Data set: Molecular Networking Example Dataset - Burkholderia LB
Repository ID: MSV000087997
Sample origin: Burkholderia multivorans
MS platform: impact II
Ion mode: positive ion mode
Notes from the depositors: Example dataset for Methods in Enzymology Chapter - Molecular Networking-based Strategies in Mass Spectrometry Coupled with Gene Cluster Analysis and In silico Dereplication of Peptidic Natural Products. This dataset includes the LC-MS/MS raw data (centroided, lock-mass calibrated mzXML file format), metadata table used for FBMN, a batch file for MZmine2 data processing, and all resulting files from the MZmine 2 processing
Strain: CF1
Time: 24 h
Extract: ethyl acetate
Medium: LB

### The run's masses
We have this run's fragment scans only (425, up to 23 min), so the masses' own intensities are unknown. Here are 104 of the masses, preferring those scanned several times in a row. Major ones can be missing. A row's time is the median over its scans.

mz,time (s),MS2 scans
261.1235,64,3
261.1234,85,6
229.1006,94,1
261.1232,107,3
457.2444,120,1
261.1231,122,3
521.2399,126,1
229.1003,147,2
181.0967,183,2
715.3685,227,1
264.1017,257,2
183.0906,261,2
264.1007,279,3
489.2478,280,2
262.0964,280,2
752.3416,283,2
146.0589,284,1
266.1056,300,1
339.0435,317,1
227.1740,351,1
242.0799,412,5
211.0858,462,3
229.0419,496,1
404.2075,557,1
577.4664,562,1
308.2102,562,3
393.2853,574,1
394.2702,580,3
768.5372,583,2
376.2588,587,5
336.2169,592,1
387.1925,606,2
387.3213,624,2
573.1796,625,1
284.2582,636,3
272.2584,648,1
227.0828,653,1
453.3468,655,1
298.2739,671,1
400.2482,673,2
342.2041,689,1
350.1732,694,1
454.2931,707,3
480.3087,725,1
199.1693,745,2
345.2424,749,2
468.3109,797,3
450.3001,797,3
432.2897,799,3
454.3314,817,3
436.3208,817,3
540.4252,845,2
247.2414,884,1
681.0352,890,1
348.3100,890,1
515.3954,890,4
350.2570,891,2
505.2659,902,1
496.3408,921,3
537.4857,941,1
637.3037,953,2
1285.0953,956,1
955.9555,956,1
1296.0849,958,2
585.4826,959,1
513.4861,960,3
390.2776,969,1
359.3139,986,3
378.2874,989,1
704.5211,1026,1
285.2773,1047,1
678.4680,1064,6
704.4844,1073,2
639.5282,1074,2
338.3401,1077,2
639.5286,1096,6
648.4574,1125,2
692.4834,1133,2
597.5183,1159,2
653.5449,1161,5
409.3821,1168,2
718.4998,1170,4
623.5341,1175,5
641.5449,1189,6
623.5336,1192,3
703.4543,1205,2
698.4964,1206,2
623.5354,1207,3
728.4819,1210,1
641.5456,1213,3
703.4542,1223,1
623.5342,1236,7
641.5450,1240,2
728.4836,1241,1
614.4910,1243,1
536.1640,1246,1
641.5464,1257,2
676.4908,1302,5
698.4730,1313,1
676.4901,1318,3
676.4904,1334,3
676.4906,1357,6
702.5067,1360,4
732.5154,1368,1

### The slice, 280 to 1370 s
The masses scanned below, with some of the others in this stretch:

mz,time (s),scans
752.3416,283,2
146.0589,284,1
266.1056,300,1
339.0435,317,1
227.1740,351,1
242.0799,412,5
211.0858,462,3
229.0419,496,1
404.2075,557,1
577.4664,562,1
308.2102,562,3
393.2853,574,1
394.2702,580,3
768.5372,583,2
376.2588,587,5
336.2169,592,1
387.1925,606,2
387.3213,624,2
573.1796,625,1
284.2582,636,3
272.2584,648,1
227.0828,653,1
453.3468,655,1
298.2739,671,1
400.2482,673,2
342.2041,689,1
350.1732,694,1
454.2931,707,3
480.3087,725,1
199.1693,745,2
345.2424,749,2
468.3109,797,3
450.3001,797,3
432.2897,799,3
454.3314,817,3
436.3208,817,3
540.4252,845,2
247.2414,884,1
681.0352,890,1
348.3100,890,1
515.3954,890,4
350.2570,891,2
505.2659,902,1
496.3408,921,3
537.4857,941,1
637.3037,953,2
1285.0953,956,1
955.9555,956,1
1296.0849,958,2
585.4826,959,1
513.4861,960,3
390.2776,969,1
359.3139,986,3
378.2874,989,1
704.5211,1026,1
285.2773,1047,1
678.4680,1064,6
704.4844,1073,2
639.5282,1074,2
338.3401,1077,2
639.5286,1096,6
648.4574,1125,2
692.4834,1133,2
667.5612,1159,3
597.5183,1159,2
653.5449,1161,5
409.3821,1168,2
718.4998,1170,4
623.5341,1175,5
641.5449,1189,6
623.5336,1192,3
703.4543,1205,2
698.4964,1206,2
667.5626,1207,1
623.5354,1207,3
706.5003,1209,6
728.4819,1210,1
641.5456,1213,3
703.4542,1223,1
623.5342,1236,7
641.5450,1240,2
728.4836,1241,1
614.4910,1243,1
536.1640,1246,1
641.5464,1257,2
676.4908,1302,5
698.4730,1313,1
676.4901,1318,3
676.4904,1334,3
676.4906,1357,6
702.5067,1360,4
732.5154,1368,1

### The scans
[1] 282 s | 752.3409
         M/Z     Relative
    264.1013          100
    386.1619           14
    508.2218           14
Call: C35H51N7NaO8S+; most likely C35H51N7O8S as [M+Na]+. No structure assigned. Confidence 0.91. Class: Carboxylic acids and derivatives. This ion alone may not settle the call.

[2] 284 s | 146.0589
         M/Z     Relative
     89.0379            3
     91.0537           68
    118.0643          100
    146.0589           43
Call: Ion formula C9H8NO+; adduct and structure open. Confidence 1.00.
Peak assignments:
91.0537 C7H7+
118.0643 C8H8N+
146.0589 C9H8NO+ (precursor)

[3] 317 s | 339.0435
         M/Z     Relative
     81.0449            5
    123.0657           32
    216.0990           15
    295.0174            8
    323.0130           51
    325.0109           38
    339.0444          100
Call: Likely Brodimoprim, COc1cc(Cc2cnc(N)nc2N)cc(OC)c1Br (C13H15BrN4O2, [M+H]+). Confidence 0.76. Class: Phenol ethers.
Possible structures for C13H15BrN4O2 [M+H]+ (probability):
Brodimoprim, COc1cc(Cc2cnc(N)nc2N)cc(OC)c1Br, p=0.76
COc1cc(Cc2cnc(N)nc2N)cc(Br)c1OC, p=0.12
other, p=0.12
Peak assignments:
81.0449 C4H5N2+
123.0657 C5H7N4+ (piece *Cc1cnc(N)nc1N)
295.0174 C11H12BrN4O+
323.0130 C12H12BrN4O2+
339.0444 C13H16BrN4O2+ (precursor)

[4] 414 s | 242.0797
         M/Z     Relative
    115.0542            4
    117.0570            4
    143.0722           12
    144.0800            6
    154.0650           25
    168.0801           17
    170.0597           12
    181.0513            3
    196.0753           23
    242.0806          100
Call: C14H12NO3+; most likely C14H11NO3 as [M+H]+. No structure assigned. Confidence 0.86.
Peak assignments:
115.0542 C9H7+
144.0800 C10H10N+
154.0650 C11H8N+
168.0801 C12H10N+
170.0597 C11H8NO+
196.0753 C13H10NO+
242.0806 C14H12NO3+ (precursor)

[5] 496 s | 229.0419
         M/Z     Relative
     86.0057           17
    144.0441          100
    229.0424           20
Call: [M+H]+ of C12H8N2OS; best candidate, uncertain: Indothiazinone, O=C(c1nccs1)c1c[nH]c2ccccc12. Confidence 0.52.
Possible structures for C12H8N2OS [M+H]+ (probability):
Indothiazinone, O=C(c1nccs1)c1c[nH]c2ccccc12, p=0.52
2-(1-benzofuran-3-yl)-1H-pyrimidine-6-thione, S=c1ccnc(-c2coc3ccccc23)[nH]1, p=0.07
other, p=0.41
Peak assignments:
86.0057 C3H4NS+
144.0441 C9H6NO+
229.0424 C12H9N2OS+ (precursor)

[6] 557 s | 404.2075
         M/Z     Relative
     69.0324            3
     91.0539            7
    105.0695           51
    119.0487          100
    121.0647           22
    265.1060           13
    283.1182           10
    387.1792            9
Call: C22H30NO6+; most likely C22H26O6 as [M+NH4]+. No structure assigned. Confidence 0.98.
Possible structures for C22H26O6 [M+NH4]+ (probability):
Cc1ccc(C2OC3COC(c4ccc(C)cc4)OC3C(C(O)CO)O2)cc1, p=0.44
Cc1ccc(C2OCC(C(O)C(O)C3COC(c4ccc(C)cc4)O3)O2)cc1, p=0.07
Cc1ccc(C2OCC(C3OC(c4ccc(C)cc4)OC3C(O)CO)O2)cc1, p=0.04
Cc1cccc(C2OC3COC(c4cccc(C)c4)OC3C(C(O)CO)O2)c1, p=0.03
other, p=0.42
Peak assignments:
91.0539 C7H7+
105.0695 C8H9+
119.0487 C8H7O+
121.0647 C8H9O+
265.1060 C14H17O5+
283.1182 C14H19O6+
387.1792 C22H27O6+

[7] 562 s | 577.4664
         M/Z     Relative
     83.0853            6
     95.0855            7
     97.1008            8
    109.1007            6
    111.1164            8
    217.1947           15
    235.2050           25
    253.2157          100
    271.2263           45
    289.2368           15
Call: Ion formula C32H65O8+; adduct and structure open. Confidence 1.00.
Peak assignments:
83.0853 C6H11+
95.0855 C7H11+
97.1008 C7H13+
109.1007 C8H13+
111.1164 C8H15+
217.1947 C16H25+
235.2050 C16H27O+
253.2157 C16H29O2+
271.2263 C16H31O3+
289.2368 C16H33O4+

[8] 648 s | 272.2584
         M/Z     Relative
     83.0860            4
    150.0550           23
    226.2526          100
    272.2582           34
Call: Ion formula C16H34NO2+; adduct and structure open. Confidence 1.00. Class: Carboxylic acids and derivatives.
Peak assignments:
226.2526 C15H32N+
272.2582 C16H34NO2+ (precursor)

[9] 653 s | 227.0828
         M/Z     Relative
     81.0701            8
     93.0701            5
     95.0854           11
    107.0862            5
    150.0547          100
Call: Fragments with one fitting formula: 107.0862 C8H11+, 93.0701 C7H9+, 81.0701 C6H9+. Formula candidates: C13H11N2O2+, score 0.23; C10H12FN2O3+, score 0.11. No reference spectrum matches.

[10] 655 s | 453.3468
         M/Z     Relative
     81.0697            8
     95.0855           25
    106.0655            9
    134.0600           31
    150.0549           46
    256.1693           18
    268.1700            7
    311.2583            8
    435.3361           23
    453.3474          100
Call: Ion formula C29H45N2O2+; adduct and structure open. Confidence 0.98.
Peak assignments:
81.0697 C6H9+
95.0855 C7H11+
106.0655 C7H8N+
134.0600 C8H8NO+
150.0549 C8H8NO2+
256.1693 C17H22NO+
268.1700 C18H22NO+
435.3361 C29H43N2O+
453.3474 C29H45N2O2+ (precursor)

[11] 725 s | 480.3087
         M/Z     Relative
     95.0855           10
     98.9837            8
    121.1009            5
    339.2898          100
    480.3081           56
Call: Ion formula C23H47NO7P+; adduct and structure open. Confidence 0.98. Class: Glycerophospholipids.
Peak assignments:
95.0855 C7H11+
98.9837 H4O4P+
121.1009 C9H13+
339.2898 C21H39O3+
480.3081 C23H47NO7P+ (precursor)

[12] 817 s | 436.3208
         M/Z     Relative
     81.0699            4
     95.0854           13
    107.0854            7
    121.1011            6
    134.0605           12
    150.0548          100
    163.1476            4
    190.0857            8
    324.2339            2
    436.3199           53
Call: Ion formula C29H42NO2+; adduct and structure open. This ion alone may not settle the call. Confidence 0.91.
Peak assignments:
81.0699 C6H9+
95.0854 C7H11+
107.0854 C8H11+
121.1011 C9H13+
134.0605 C8H8NO+
150.0548 C8H8NO2+
190.0857 C11H12NO2+
436.3199 C29H42NO2+ (precursor)

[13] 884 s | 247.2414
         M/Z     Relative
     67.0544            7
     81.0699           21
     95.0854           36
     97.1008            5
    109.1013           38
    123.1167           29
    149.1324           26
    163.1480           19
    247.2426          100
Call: Ion formula C18H31+; adduct and structure open. Confidence 1.00.
Peak assignments:
67.0544 C5H7+
81.0699 C6H9+
95.0854 C7H11+
97.1008 C7H13+
109.1013 C8H13+
123.1167 C9H15+
149.1324 C11H17+
163.1480 C12H19+
247.2426 C18H31+ (precursor)

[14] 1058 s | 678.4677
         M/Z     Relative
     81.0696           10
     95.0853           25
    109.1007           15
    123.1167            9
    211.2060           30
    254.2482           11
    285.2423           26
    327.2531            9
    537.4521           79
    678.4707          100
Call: Tentatively CCCCCCCCCCCCCC(=O)NCCOP(=O)(O)OCC(COC(=O)CCCCCCC)OC(=O)CCCCCCC or a related isomer (C35H68NO9P, [M+H]+). Confidence 0.51. Class: Glycerophospholipids.
Peak assignments:
81.0696 C6H9+
95.0853 C7H11+
109.1007 C8H13+
123.1167 C9H15+
211.2060 C14H27O+
254.2482 C16H32NO+
285.2423 C17H33O3+
327.2531 C19H35O4+
537.4521 C33H61O5+
678.4707 C35H69NO9P+ (precursor)

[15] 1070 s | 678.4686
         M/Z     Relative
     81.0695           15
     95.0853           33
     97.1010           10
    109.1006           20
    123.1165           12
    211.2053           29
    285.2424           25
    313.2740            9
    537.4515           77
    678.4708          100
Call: Tentatively CCCCCCCCCCCCCC(=O)NCCOP(=O)(O)OCC(COC(=O)CCCCCCC)OC(=O)CCCCCCC or a related isomer (C35H68NO9P, [M+H]+). Confidence 0.51. Class: Glycerophospholipids.
Peak assignments:
81.0695 C6H9+
95.0853 C7H11+
97.1010 C7H13+
109.1006 C8H13+
123.1165 C9H15+
211.2053 C14H27O+
285.2424 C17H33O3+
313.2740 C19H37O3+
537.4515 C33H61O5+
678.4708 C35H69NO9P+ (precursor)

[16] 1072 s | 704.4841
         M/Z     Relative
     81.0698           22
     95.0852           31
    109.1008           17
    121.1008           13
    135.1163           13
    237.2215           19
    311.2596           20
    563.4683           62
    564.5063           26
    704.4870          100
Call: Best ion formula, uncertain: C37H71NO9P+. Confidence 0.79. Class: Glycerophospholipids.
Peak assignments:
81.0698 C6H9+
95.0852 C7H11+
109.1008 C8H13+
121.1008 C9H13+
135.1163 C10H15+
237.2215 C16H29O+
311.2596 C19H35O3+
563.4683 C35H63O5+
704.4870 C37H71NO9P+ (precursor)

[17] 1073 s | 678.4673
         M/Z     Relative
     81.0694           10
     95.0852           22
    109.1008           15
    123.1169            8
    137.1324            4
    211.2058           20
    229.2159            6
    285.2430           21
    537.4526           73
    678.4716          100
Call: Best ion formula, uncertain: C35H69NO9P+. Confidence 0.80. Class: Glycerophospholipids.
Peak assignments:
81.0694 C6H9+
95.0852 C7H11+
109.1008 C8H13+
123.1169 C9H15+
137.1324 C10H17+
211.2058 C14H27O+
229.2159 C14H29O2+
285.2430 C17H33O3+
537.4526 C33H61O5+
678.4716 C35H69NO9P+ (precursor)

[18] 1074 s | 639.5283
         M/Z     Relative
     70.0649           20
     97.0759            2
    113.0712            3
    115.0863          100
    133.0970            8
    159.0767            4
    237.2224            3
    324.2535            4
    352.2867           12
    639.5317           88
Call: C37H71N2O6+; most likely C37H70N2O6 as [M+H]+. No structure assigned. Confidence 0.90. Class: Carboxylic acids and derivatives.
Peak assignments:
70.0649 C4H8N+
115.0863 C5H11N2O+
133.0970 C5H13N2O2+
324.2535 C19H34NO3+
352.2867 C21H38NO3+
639.5317 C37H71N2O6+ (precursor)

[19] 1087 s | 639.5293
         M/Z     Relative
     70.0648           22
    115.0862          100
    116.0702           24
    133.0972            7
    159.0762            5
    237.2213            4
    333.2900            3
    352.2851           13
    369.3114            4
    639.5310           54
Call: C37H71N2O6+; most likely C37H70N2O6 as [M+H]+. No structure assigned. Confidence 0.91. Class: Carboxylic acids and derivatives.
Peak assignments:
70.0648 C4H8N+
115.0862 C5H11N2O+
116.0702 C5H10NO2+
133.0972 C5H13N2O2+
159.0762 C6H11N2O3+
352.2851 C21H38NO3+
369.3114 C21H41N2O3+
639.5310 C37H71N2O6+ (precursor)

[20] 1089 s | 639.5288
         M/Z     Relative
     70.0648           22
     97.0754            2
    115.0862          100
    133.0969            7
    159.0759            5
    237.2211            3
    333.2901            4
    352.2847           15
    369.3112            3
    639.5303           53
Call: C37H71N2O6+; most likely C37H70N2O6 as [M+H]+. No structure assigned. Confidence 0.89. Class: Carboxylic acids and derivatives.
Peak assignments:
70.0648 C4H8N+
115.0862 C5H11N2O+
133.0969 C5H13N2O2+
159.0759 C6H11N2O3+
333.2901 C21H37N2O+
352.2847 C21H38NO3+
639.5303 C37H71N2O6+ (precursor)

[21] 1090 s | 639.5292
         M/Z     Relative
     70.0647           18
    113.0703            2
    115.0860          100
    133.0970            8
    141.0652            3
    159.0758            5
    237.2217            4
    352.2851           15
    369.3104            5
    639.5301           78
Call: C37H71N2O6+; most likely C37H70N2O6 as [M+H]+. No structure assigned. Confidence 0.89. Class: Carboxylic acids and derivatives.
Peak assignments:
70.0647 C4H8N+
115.0860 C5H11N2O+
133.0970 C5H13N2O2+
159.0758 C6H11N2O3+
352.2851 C21H38NO3+
369.3104 C21H41N2O3+
639.5301 C37H71N2O6+ (precursor)

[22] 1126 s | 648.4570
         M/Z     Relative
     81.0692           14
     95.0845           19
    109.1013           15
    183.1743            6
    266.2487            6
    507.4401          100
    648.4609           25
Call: Lipid: PE 29:1 (C34H66NO8P, [M+H]+). Only the total of carbons and double bonds is known.
Peak assignments:
81.0692 C6H9+
95.0845 C7H11+
109.1013 C8H13+
183.1743 C12H23O+
266.2487 C17H32NO+
507.4401 C32H59O4+
648.4609 C34H67NO8P+ (precursor)

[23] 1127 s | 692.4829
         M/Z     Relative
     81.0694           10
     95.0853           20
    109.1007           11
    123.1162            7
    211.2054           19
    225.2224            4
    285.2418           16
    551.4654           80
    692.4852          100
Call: Best ion formula, uncertain: C36H71NO9P+. Confidence 0.60.
Peak assignments:
81.0694 C6H9+
95.0853 C7H11+
109.1007 C8H13+
123.1162 C9H15+
211.2054 C14H27O+
225.2224 C15H29O+
285.2418 C17H33O3+
551.4654 C34H63O5+
692.4852 C36H71NO9P+ (precursor)

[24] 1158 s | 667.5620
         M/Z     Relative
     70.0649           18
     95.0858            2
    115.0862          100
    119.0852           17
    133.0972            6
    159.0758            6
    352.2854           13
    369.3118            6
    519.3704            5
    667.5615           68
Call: Best ion formula, uncertain: C39H75N2O6+. Confidence 0.67.
Peak assignments:
70.0649 C4H8N+
115.0862 C5H11N2O+
119.0852 C9H11+
133.0972 C5H13N2O2+
159.0758 C6H11N2O3+
352.2854 C21H38NO3+
369.3118 C21H41N2O3+
667.5615 C39H75N2O6+ (precursor)

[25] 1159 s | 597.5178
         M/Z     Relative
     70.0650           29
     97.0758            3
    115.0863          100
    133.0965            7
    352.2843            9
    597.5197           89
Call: Tentatively 5-amino-2-(9-undecanoyloxynonadecanoylamino)pentanoic acid, CCCCCCCCCCC(=O)OC(CCCCCCCCCC)CCCCCCCC(=O)NC(CCCN)C(=O)O or a related isomer (C35H68N2O5, [M+H]+). Confidence 0.53. Class: Carboxylic acids and derivatives.
Peak assignments:
70.0650 C4H8N+
115.0863 C5H11N2O+
133.0965 C5H13N2O2+
352.2843 C21H38NO3+
597.5197 C35H69N2O5+ (precursor)

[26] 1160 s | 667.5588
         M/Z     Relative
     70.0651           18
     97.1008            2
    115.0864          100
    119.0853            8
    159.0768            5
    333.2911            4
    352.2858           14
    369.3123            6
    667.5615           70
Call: Best ion formula, uncertain: C39H75N2O6+. Confidence 0.67. Class: Carboxylic acids and derivatives.
Peak assignments:
70.0651 C4H8N+
115.0864 C5H11N2O+
119.0853 C9H11+
159.0768 C6H11N2O3+
333.2911 C21H37N2O+
352.2858 C21H38NO3+
369.3123 C21H41N2O3+
667.5615 C39H75N2O6+ (precursor)

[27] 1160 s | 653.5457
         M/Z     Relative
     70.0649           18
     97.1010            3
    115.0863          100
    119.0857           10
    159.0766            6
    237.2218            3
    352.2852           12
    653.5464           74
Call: Fragments with one fitting formula: 119.0857 C9H11+, 115.0863 C5H11N2O+, 70.0649 C4H8N+. Formula candidates: C38H73N2O6+, score 0.10. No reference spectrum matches.

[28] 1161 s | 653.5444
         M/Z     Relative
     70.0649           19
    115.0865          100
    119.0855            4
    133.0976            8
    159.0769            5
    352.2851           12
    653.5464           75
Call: Fragments with one fitting formula: 115.0865 C5H11N2O+, 70.0649 C4H8N+. Formula candidates: C38H73N2O6+, score 0.10. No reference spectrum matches.

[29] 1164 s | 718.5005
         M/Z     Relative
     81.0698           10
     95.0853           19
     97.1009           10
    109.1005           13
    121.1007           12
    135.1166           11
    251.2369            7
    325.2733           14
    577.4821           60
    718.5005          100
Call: Best ion formula, uncertain: C38H73NO9P+.
Peak assignments:
81.0698 C6H9+
95.0853 C7H11+
97.1009 C7H13+
109.1005 C8H13+
121.1007 C9H13+
135.1166 C10H15+
251.2369 C17H31O+
325.2733 C20H37O3+
577.4821 C36H65O5+
718.5005 C38H73NO9P+ (precursor)

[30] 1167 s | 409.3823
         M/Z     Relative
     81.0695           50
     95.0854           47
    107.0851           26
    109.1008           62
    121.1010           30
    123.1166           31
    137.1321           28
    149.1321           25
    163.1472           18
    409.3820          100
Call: Ion formula C30H49+; adduct and structure open. Confidence 1.00.
Peak assignments:
81.0695 C6H9+
95.0854 C7H11+
107.0851 C8H11+
109.1008 C8H13+
121.1010 C9H13+
123.1166 C9H15+
137.1321 C10H17+
149.1321 C11H17+
163.1472 C12H19+
409.3820 C30H49+ (precursor)

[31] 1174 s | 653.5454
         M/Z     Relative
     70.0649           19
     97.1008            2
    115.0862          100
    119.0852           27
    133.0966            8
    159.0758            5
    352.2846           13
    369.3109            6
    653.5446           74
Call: Fragments with one fitting formula: 115.0862 C5H11N2O+, 70.0649 C4H8N+. Formula candidates: C38H73N2O6+, score 0.09. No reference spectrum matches.

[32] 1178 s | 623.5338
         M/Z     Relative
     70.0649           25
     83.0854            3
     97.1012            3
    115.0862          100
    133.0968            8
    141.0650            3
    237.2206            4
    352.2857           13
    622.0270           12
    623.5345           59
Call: C37H71N2O5+; most likely C37H70N2O5 as [M+H]+. No structure assigned. Confidence 0.97. Class: Carboxylic acids and derivatives.
Possible structures for C37H70N2O5 [M+H]+ (probability):
CCCCCCC=CCCCCCCCC(=O)OC(CCCCCCCCCCCCC)CC(=O)NC(CCCN)C(=O)O (in silico), p=0.12
CCCCCCC=CCCCCCCCC(=O)OC(CCCCCCCC)CCCCCCC(=O)NC(CCCN)C(=O)O, p=0.10
CCCCCCC=CCCCCCCCC(=O)OC(CCCCCCC)CCCCCCCC(=O)NC(CCCN)C(=O)O (in silico), p=0.03
other, p=0.75
Peak assignments:
70.0649 C4H8N+
115.0862 C5H11N2O+
133.0968 C5H13N2O2+
352.2857 C21H38NO3+
623.5345 C37H71N2O5+ (precursor)

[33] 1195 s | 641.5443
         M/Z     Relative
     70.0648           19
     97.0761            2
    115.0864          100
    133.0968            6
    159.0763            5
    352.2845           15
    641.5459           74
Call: C37H73N2O6+; most likely C37H72N2O6 as [M+H]+. No structure assigned. Confidence 0.82. Class: Carboxylic acids and derivatives.
Peak assignments:
70.0648 C4H8N+
115.0864 C5H11N2O+
133.0968 C5H13N2O2+
159.0763 C6H11N2O3+
352.2845 C21H38NO3+
641.5459 C37H73N2O6+ (precursor)

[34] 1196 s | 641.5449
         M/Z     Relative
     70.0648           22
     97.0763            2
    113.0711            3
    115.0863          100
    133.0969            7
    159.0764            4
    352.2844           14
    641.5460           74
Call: C37H73N2O6+; most likely C37H72N2O6 as [M+H]+. No structure assigned. Confidence 0.82. Class: Carboxylic acids and derivatives.
Peak assignments:
70.0648 C4H8N+
115.0863 C5H11N2O+
133.0969 C5H13N2O2+
159.0764 C6H11N2O3+
352.2844 C21H38NO3+
641.5460 C37H73N2O6+ (precursor)

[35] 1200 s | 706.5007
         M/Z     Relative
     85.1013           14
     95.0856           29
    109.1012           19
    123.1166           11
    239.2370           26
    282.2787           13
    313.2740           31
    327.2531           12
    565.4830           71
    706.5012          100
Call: Tentatively CCCCCCCCCCCCCCCC(=O)NCCOP(=O)(O)OCC(COC(=O)CCCCC)OC(=O)CCCCCCCCC or a related isomer (C37H72NO9P, [M+H]+). Confidence 0.52. Class: Glycerophospholipids.
Peak assignments:
85.1013 C6H13+
95.0856 C7H11+
109.1012 C8H13+
123.1166 C9H15+
239.2370 C16H31O+
282.2787 C18H36NO+
313.2740 C19H37O3+
327.2531 C19H35O4+
565.4830 C35H65O5+
706.5012 C37H73NO9P+ (precursor)

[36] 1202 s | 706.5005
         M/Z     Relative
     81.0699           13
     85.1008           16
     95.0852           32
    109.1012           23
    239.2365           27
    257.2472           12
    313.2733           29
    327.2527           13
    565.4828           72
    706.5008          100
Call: Tentatively CCCCCCCCCCCCCCCC(=O)NCCOP(=O)(O)OCC(COC(=O)CCCCC)OC(=O)CCCCCCCCC or a related isomer (C37H72NO9P, [M+H]+). Confidence 0.52. Class: Glycerophospholipids.
Peak assignments:
81.0699 C6H9+
85.1008 C6H13+
95.0852 C7H11+
109.1012 C8H13+
239.2365 C16H31O+
257.2472 C16H33O2+
313.2733 C19H37O3+
327.2527 C19H35O4+
565.4828 C35H65O5+
706.5008 C37H73NO9P+ (precursor)

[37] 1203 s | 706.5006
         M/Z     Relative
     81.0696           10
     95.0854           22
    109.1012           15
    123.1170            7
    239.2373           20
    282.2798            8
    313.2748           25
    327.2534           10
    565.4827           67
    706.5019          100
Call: Tentatively CCCCCCCCCCCCCCCC(=O)NCCOP(=O)(O)OCC(COC(=O)CCCCC)OC(=O)CCCCCCCCC or a related isomer (C37H72NO9P, [M+H]+). Confidence 0.52. Class: Glycerophospholipids.
Peak assignments:
81.0696 C6H9+
95.0854 C7H11+
109.1012 C8H13+
123.1170 C9H15+
239.2373 C16H31O+
282.2798 C18H36NO+
313.2748 C19H37O3+
327.2534 C19H35O4+
565.4827 C35H65O5+
706.5019 C37H73NO9P+ (precursor)

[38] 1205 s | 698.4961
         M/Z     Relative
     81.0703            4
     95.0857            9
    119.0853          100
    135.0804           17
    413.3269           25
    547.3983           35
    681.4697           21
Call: Best ion formula, uncertain: C42H68NO7+. Confidence 0.64.
Possible structures for C42H64O7 [M+NH4]+ (probability):
CCCCCCCCCCCCCCCCCC(=O)OCC(O)C1OC(c2ccc(C)c(C)c2)OC2COC(c3ccc(C)c(C)c3)OC21, p=0.33
other, p=0.67
Peak assignments:
95.0857 C7H11+
119.0853 C9H11+
135.0804 C9H11O+
413.3269 C24H45O5+
547.3983 C33H55O6+
681.4697 C42H65O7+

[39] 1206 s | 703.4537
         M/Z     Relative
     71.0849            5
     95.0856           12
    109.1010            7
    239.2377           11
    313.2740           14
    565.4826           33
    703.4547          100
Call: Best ion formula, uncertain: C42H64NaO7+. This ion alone may not settle the call. Confidence 0.69.
Peak assignments:
71.0849 C5H11+
95.0856 C7H11+
109.1010 C8H13+
239.2377 C16H31O+
313.2740 C19H37O3+
703.4547 C42H64NaO7+ (precursor)

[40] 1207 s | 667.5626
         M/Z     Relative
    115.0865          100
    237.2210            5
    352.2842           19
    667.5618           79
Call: Best ion formula, uncertain: C39H75N2O6+. Confidence 0.67. Class: Carboxylic acids and derivatives.
Peak assignments:
115.0865 C5H11N2O+
237.2210 C16H29O+
352.2842 C21H38NO3+
667.5618 C39H75N2O6+ (precursor)

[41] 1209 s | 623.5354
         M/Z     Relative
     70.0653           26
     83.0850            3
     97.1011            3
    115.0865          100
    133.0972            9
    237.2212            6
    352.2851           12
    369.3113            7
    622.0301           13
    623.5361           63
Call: C37H71N2O5+; most likely C37H70N2O5 as [M+H]+. No structure assigned. Confidence 0.98. Class: Carboxylic acids and derivatives.
Possible structures for C37H70N2O5 [M+H]+ (probability):
CCCCCCC=CCCCCCCCC(=O)OC(CCCCCCCCCCCCC)CC(=O)NC(CCCN)C(=O)O (in silico), p=0.12
CCCCCCC=CCCCCCCCC(=O)OC(CCCCCCCC)CCCCCCC(=O)NC(CCCN)C(=O)O, p=0.10
CCCCCCC=CCCCCCCCC(=O)OC(CCCCCCC)CCCCCCCC(=O)NC(CCCN)C(=O)O (in silico), p=0.03
other, p=0.75
Peak assignments:
70.0653 C4H8N+
115.0865 C5H11N2O+
133.0972 C5H13N2O2+
237.2212 C16H29O+
352.2851 C21H38NO3+
369.3113 C21H41N2O3+
623.5361 C37H71N2O5+ (precursor)

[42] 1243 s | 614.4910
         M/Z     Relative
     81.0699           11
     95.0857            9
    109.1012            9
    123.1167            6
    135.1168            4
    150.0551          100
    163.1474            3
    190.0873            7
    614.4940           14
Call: Ion formula C42H64NO2+; adduct and structure open. Confidence 0.93. Class: Prenol lipids.
Peak assignments:
81.0699 C6H9+
95.0857 C7H11+
109.1012 C8H13+
123.1167 C9H15+
150.0551 C8H8NO2+
190.0873 C11H12NO2+
614.4940 C42H64NO2+ (precursor)

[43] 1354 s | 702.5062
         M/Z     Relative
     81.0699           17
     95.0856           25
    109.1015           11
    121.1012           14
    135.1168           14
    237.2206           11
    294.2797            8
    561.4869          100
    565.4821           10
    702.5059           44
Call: Fragments are those of a phosphatidylethanolamine. Mass fits PE 33:2, C38H72NO8P, as [M+H]+.
Peak assignments:
81.0699 C6H9+
95.0856 C7H11+
109.1015 C8H13+
121.1012 C9H13+
135.1168 C10H15+
237.2206 C16H29O+
294.2797 C19H36NO+
561.4869 C36H65O4+
565.4821 C35H65O5+
702.5059 C38H73NO8P+ (precursor)

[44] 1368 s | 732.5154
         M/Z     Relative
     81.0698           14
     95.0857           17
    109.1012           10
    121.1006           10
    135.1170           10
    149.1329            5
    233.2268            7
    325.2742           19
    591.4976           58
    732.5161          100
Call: Ion formula C39H75NO9P+; adduct and structure open. Confidence 0.93.
Peak assignments:
81.0698 C6H9+
95.0857 C7H11+
109.1012 C8H13+
121.1006 C9H13+
135.1170 C10H15+
149.1329 C11H17+
233.2268 C17H29+
325.2742 C20H37O3+
591.4976 C37H67O5+
732.5161 C39H75NO9P+ (precursor)

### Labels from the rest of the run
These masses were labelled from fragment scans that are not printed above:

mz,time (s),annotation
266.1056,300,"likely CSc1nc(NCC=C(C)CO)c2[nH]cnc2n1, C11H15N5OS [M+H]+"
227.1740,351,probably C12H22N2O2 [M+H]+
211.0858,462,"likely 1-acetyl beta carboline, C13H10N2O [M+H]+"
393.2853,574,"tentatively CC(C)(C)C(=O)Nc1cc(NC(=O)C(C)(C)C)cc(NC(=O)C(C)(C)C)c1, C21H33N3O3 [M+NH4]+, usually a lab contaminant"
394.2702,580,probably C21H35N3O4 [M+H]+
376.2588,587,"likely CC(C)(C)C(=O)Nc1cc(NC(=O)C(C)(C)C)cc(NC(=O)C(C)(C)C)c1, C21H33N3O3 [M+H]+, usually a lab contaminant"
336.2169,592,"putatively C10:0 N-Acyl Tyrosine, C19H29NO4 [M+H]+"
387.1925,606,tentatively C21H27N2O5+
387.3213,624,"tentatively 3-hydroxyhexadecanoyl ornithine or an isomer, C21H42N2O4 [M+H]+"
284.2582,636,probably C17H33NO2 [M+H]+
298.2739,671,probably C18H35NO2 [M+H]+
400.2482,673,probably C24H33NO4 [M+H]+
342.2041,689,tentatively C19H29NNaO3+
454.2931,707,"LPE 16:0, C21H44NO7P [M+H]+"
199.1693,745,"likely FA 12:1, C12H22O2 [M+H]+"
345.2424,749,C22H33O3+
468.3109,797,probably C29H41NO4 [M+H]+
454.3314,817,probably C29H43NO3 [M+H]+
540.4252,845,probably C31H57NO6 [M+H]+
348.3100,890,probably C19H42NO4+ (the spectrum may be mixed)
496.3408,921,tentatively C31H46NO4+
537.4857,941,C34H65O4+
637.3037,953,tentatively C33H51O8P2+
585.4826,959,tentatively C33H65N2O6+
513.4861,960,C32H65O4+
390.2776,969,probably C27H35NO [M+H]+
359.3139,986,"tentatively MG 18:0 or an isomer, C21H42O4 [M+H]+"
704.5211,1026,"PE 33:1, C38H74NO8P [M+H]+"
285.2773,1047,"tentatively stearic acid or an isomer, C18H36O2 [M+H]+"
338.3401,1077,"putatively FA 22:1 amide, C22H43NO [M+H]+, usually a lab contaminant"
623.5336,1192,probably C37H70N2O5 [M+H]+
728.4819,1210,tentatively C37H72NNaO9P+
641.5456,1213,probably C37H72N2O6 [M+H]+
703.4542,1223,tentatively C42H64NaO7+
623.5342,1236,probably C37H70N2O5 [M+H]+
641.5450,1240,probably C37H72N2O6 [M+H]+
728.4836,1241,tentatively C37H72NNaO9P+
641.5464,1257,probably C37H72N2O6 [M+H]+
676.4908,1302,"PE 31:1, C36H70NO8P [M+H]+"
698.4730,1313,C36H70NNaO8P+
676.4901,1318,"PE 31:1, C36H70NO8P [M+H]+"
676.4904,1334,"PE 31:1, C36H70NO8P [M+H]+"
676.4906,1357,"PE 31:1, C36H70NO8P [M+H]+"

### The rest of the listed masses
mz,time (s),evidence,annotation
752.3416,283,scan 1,probably C35H51N7O8S [M+Na]+
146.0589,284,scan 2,C9H8NO+
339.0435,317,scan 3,"likely Brodimoprim, C13H15BrN4O2 [M+H]+"
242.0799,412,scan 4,probably C14H11NO3 [M+H]+
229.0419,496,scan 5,"tentatively Indothiazinone, C12H8N2OS [M+H]+"
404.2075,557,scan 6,probably C22H26O6 [M+NH4]+
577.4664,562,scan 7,C32H65O8+
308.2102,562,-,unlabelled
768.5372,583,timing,"probably [2M+NH4]+ of the molecule that gives 376.2588 (C21H33N3O3), usually a lab contaminant"
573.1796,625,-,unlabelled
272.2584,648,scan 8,C16H34NO2+
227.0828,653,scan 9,unlabelled
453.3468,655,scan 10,C29H45N2O2+
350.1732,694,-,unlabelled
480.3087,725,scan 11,C23H47NO7P+
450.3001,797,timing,probably [M+H-H2O]+ of the molecule that gives 468.3109 (C29H41NO4)
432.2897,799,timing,probably [M+H-2H2O]+ of the molecule that gives 468.3109 (C29H41NO4)
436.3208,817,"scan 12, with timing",probably [M+H-H2O]+ of the molecule that gives 454.3314 (C29H43NO3)
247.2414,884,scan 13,C18H31+
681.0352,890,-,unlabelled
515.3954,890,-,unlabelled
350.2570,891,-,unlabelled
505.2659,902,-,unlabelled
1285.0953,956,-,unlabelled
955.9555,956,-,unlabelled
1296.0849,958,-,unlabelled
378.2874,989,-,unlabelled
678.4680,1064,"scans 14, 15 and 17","tentatively CCCCCCCCCCCCCC(=O)NCCOP(=O)(O)OCC(COC(=O)CCCCCCC)OC(=O)CCCCCCC or an isomer, C35H68NO9P [M+H]+"
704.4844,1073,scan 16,tentatively C37H71NO9P+
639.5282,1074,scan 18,probably C37H70N2O6 [M+H]+
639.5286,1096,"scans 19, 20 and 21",probably C37H70N2O6 [M+H]+
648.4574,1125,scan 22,"PE 29:1, C34H66NO8P [M+H]+"
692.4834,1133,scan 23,tentatively C36H71NO9P+
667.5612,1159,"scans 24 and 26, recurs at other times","tentatively C39H75N2O6+ (perhaps background, or a peak's tail)"
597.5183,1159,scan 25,"tentatively 5-amino-2-(9-undecanoyloxynonadecanoylamino)pentanoic acid or an isomer, C35H68N2O5 [M+H]+"
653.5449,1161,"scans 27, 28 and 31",unlabelled
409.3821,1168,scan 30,C30H49+
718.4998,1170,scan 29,tentatively C38H73NO9P+
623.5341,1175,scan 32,probably C37H70N2O5 [M+H]+
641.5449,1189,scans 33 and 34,probably C37H72N2O6 [M+H]+
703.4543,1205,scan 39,tentatively C42H64NaO7+
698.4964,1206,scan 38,tentatively C42H68NO7+
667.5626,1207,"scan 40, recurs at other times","tentatively C39H75N2O6+ (perhaps background, or a peak's tail)"
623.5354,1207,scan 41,probably C37H70N2O5 [M+H]+
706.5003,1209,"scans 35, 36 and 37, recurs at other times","tentatively CCCCCCCCCCCCCCCC(=O)NCCOP(=O)(O)OCC(COC(=O)CCCCC)OC(=O)CCCCCCCCC or an isomer, C37H72NO9P [M+H]+ (perhaps background, or a peak's tail)"
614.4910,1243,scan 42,C42H64NO2+
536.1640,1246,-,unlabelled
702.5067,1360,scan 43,"PE 33:2, C38H72NO8P [M+H]+"
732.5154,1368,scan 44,C39H75NO9P+

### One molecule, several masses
- At 587 s, 2 masses probably come from one molecule, likely CC(C)(C)C(=O)Nc1cc(NC(=O)C(C)(C)C)cc(NC(=O)C(C)(C)C)c1 (C21H33N3O3), usually a lab contaminant: 376.2588 [M+H]+ and 768.5372 [2M+NH4]+.
- At 797 s, 3 masses probably come from one molecule, C29H41NO4: 468.3109 [M+H]+, 450.3001 [M+H-H2O]+ and 432.2897 [M+H-2H2O]+.
- At 817 s, 2 masses probably come from one molecule, C29H43NO3: 454.3314 [M+H]+ and 436.3208 [M+H-H2O]+.